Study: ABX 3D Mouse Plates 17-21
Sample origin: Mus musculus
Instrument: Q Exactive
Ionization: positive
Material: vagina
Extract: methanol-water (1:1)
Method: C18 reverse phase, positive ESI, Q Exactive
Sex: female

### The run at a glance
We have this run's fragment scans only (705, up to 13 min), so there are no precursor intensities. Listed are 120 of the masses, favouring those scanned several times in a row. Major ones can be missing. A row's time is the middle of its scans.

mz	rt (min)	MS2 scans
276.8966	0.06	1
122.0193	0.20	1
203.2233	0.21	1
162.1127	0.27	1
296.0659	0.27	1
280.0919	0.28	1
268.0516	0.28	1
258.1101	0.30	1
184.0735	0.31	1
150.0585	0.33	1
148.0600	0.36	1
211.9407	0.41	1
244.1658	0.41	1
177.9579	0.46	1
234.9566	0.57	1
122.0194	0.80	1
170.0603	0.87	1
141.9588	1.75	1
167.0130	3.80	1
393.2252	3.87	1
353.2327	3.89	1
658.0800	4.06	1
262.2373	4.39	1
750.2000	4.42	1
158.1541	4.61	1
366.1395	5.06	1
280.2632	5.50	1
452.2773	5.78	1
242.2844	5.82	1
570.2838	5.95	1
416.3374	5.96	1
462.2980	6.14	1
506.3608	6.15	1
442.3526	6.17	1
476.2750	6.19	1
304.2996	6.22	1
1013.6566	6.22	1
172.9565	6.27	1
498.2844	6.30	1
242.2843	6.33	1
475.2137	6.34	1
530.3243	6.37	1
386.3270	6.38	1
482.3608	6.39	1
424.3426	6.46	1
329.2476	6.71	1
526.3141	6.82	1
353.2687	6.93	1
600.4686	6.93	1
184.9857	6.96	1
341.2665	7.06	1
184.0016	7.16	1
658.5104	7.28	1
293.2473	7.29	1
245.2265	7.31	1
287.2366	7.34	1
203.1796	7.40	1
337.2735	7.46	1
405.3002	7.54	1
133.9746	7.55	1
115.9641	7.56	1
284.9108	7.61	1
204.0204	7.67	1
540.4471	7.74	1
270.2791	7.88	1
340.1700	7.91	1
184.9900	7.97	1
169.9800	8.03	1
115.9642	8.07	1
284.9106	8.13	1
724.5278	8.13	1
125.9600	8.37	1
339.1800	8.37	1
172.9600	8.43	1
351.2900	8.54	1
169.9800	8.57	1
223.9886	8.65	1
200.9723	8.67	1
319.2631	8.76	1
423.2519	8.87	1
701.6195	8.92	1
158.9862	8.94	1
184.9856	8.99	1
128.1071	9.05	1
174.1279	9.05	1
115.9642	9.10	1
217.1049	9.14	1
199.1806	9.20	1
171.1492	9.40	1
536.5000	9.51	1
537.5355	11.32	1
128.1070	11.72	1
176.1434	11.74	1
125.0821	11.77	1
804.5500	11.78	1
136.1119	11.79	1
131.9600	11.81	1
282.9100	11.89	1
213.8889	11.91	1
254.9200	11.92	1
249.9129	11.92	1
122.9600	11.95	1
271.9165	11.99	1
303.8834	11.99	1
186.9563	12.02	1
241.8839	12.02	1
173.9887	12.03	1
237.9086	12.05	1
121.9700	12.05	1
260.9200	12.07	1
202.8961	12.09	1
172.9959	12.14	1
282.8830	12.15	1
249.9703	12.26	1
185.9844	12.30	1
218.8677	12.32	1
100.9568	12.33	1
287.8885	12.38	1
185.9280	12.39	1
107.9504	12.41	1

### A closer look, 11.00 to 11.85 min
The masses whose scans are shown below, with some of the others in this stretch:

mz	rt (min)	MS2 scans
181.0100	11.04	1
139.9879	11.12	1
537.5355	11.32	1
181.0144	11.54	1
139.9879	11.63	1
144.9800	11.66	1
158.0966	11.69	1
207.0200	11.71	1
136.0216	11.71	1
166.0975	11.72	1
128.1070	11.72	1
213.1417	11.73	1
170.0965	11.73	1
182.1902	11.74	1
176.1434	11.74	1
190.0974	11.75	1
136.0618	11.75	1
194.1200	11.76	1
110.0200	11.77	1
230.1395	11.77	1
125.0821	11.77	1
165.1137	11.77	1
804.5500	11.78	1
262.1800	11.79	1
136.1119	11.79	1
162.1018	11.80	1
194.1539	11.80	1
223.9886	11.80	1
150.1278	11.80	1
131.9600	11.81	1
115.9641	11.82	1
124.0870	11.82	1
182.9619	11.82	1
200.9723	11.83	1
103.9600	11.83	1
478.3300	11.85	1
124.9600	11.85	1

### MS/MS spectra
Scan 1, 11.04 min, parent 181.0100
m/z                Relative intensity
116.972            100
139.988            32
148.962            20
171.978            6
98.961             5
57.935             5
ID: Likely inorganic or metal-containing ion.

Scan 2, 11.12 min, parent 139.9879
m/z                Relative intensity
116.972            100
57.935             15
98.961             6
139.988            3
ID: Likely inorganic or metal-containing ion.

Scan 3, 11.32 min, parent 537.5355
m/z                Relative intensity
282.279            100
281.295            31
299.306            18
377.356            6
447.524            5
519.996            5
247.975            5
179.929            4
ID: [M+H]+ of C34H68N2O2; a weak lead is N-[2-(hexadecanoylamino)ethyl]hexadecanamide, CCCCCCCCCCCCCCCC(=O)NCCNC(=O)CCCCCCCCCCCCCCC or something close to it.
Possible structures for C34H68N2O2 [M+H]+ (probability):
N-[2-(hexadecanoylamino)ethyl]hexadecanamide, CCCCCCCCCCCCCCCC(=O)NCCNC(=O)CCCCCCCCCCCCCCC, p=0.48
2-hexyl-N-[2-(2-hexyldecanoylamino)ethyl]decanamide, CCCCCCCCC(CCCCCC)C(=O)NCCNC(=O)C(CCCCCC)CCCCCCCC, p=0.04
not listed, p=0.48
Peaks:
m/z 281.295 C18H37N2+
m/z 282.279 C18H36NO+
m/z 299.306 C18H39N2O+

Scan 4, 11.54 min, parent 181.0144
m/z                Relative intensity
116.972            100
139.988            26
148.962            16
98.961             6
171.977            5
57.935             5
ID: Likely inorganic or metal-containing ion.

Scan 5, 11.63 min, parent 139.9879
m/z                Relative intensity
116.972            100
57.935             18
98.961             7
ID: Likely inorganic or metal-containing ion.

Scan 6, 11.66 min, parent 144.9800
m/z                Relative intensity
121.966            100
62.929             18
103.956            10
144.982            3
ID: Likely inorganic or metal-containing ion. This scan alone may not settle the call.

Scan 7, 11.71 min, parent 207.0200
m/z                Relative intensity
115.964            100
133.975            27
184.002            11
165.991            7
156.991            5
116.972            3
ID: Likely inorganic or metal-containing ion. This scan alone may not settle the call.

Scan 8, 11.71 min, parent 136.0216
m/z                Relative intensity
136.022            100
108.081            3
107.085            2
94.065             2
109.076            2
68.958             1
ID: Tentative composition C7H6NS+.

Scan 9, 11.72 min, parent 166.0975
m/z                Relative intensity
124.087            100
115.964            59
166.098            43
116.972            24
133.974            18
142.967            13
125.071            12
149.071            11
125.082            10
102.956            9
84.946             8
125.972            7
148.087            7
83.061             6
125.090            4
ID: C8H12N3O+; most likely C8H11N3O as [M+H]+. No structure assigned. This scan alone may not settle the call.
Possible structures for C8H11N3O [M+H]+ (probability):
N-(2,5-dimethylpyrimidin-4-yl)acetamide, CC(=O)Nc1nc(C)ncc1C (in silico), p=0.07
N-(4,6-dimethylpyrimidin-2-yl)acetamide, CC(=O)Nc1nc(C)cc(C)n1, p=0.04
not listed, p=0.89
Peaks:
m/z 83.061 C4H7N2+ (C4H5NO lost)
m/z 124.087 C6H10N3+ (C2H2O lost)
m/z 125.071 C6H9N2O+ (C2H3N lost)
m/z 148.087 C8H10N3+ (H2O lost)
m/z 149.071 C8H9N2O+ (NH3 lost)
m/z 166.098 C8H12N3O+ precursor

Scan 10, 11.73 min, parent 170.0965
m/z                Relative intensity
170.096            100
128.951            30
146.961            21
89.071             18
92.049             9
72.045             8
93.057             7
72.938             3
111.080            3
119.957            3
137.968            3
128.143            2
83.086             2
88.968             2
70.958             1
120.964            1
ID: The ion is C12H12N+.

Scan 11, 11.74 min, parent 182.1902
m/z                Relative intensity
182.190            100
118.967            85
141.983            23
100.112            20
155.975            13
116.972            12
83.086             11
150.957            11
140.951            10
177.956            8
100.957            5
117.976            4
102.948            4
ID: The ion is C12H24N+. Some main peaks are unassigned, so the spectrum may be mixed.

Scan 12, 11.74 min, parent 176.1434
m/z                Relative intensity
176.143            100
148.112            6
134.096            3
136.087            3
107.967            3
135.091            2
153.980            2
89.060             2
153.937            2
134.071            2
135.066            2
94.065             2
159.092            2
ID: Tentative composition C12H18N+.

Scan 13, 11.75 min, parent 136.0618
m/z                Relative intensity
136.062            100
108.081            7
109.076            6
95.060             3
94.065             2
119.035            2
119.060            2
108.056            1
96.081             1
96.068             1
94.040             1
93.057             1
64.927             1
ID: The ion is C5H6N5+.

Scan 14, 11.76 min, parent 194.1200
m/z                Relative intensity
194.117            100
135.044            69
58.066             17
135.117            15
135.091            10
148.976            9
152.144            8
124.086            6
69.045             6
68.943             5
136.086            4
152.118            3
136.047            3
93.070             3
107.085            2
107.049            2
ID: Tentative composition C11H16NO2+.
Peaks:
m/z 58.066 C3H8N+ (C8H8O2 lost)
m/z 135.044 C8H7O2+ (C3H9N lost)
m/z 135.117 C10H15+ (CHNO2 lost)
m/z 194.117 C11H16NO2+ precursor

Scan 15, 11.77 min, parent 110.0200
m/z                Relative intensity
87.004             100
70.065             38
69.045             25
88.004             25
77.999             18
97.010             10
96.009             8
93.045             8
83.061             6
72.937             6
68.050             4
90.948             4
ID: Likely inorganic or metal-containing ion. This scan alone may not settle the call.

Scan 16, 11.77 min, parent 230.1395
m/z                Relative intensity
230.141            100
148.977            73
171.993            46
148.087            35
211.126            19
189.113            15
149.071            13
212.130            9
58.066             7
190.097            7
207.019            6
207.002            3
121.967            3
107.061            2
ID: The ion is C12H16N5+. This scan alone may not settle the call.

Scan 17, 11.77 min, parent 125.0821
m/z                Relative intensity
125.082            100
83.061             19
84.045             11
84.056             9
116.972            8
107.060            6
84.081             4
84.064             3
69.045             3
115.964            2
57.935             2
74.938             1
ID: Tentative composition C5H9N4+.

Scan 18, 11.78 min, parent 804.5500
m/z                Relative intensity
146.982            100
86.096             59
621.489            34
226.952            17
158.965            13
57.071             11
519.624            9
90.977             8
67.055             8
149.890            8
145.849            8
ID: C44H80NNaO8P+; most likely C44H80NO8P as [M+Na]+. No structure assigned.
Peaks:
m/z 57.071 C4H9+
m/z 67.055 C5H7+
m/z 86.096 C5H12N+
m/z 146.982 C2H5NaO4P+
m/z 621.489 C41H65O4+

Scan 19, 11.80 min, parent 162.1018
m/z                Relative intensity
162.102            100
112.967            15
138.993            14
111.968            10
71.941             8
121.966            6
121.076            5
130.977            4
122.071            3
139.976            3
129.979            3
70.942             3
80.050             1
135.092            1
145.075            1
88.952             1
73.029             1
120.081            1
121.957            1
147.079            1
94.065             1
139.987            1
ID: Small ions: 135.092 C8H11N2+, 122.071 C6H8N3+, 121.076 C7H9N2+, 120.081 C8H10N+, 94.065 C6H8N+, 80.050 C5H6N+.

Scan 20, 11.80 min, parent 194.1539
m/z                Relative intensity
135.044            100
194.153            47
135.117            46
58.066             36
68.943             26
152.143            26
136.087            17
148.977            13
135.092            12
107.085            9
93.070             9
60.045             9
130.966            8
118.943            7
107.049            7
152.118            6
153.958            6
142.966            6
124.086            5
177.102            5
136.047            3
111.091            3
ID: C12H20NO+; most likely C12H19NO as [M+H]+. No structure assigned.

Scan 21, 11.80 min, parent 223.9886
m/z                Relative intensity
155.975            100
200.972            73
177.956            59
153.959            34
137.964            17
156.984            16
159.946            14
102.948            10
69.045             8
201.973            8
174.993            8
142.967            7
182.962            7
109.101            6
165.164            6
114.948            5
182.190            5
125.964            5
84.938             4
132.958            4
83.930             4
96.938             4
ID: Likely inorganic or metal-containing ion.

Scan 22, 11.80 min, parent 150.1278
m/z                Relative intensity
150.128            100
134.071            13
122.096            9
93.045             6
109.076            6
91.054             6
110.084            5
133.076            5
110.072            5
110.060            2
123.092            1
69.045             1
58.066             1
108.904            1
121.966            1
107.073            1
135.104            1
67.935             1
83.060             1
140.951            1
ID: Tentative composition C10H16N+.

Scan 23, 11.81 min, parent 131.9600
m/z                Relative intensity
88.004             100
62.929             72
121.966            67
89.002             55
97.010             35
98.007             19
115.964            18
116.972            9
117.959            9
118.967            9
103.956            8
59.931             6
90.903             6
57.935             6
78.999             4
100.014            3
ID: Likely inorganic or metal-containing ion. This scan alone may not settle the call.

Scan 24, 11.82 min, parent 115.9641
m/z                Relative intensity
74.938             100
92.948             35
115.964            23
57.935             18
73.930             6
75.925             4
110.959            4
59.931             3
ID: Likely inorganic or metal-containing ion.

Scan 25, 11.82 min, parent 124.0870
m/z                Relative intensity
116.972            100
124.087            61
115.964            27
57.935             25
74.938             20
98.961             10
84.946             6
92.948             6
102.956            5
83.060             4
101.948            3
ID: The ion is C6H10N3+. Possibly formed in the source. Some main peaks are unassigned, so the spectrum may be mixed.

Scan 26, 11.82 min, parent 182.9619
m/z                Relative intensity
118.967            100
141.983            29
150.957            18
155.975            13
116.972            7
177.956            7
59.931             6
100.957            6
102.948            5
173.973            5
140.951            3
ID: Likely inorganic or metal-containing ion.

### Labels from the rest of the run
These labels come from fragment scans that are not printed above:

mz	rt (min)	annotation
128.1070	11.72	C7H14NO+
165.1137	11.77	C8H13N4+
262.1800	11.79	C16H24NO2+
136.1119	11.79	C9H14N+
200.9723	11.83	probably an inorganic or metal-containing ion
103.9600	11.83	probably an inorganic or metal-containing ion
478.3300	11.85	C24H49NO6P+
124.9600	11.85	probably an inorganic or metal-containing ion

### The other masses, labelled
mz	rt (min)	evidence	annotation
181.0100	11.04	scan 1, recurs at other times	probably an inorganic or metal-containing ion (perhaps background, or a peak's tail)
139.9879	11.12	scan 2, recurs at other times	probably an inorganic or metal-containing ion (perhaps background, or a peak's tail)
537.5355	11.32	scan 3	tentatively N-[2-(hexadecanoylamino)ethyl]hexadecanamide or an isomer, C34H68N2O2 [M+H]+, usually a lab contaminant
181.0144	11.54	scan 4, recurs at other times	probably an inorganic or metal-containing ion (perhaps background, or a peak's tail)
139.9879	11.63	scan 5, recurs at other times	probably an inorganic or metal-containing ion (perhaps background, or a peak's tail)
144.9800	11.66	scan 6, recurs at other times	probably an inorganic or metal-containing ion (perhaps background, or a peak's tail)
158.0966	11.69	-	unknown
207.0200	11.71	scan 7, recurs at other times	probably an inorganic or metal-containing ion (perhaps background, or a peak's tail)
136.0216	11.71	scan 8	tentatively C7H6NS+
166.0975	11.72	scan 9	probably C8H11N3O [M+H]+
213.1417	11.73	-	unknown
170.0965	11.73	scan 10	probably C12H12N+
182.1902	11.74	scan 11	probably C12H24N+ (the spectrum may be mixed)
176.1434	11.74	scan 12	tentatively C12H18N+
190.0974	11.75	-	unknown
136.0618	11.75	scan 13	probably C5H6N5+
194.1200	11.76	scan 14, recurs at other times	tentatively C11H16NO2+ (perhaps background, or a peak's tail)
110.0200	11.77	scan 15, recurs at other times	probably an inorganic or metal-containing ion (perhaps background, or a peak's tail)
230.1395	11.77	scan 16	probably C12H16N5+
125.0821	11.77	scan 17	tentatively C5H9N4+
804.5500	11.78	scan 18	probably C44H80NO8P [M+Na]+
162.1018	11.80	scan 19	unknown
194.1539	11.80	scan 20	probably C12H19NO [M+H]+
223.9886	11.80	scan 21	probably an inorganic or metal-containing ion
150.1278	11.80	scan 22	tentatively C10H16N+
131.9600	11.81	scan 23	probably an inorganic or metal-containing ion
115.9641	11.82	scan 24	probably an inorganic or metal-containing ion
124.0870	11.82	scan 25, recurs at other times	probably C6H10N3+ (the spectrum may be mixed) (perhaps background, or a peak's tail)
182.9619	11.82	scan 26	probably an inorganic or metal-containing ion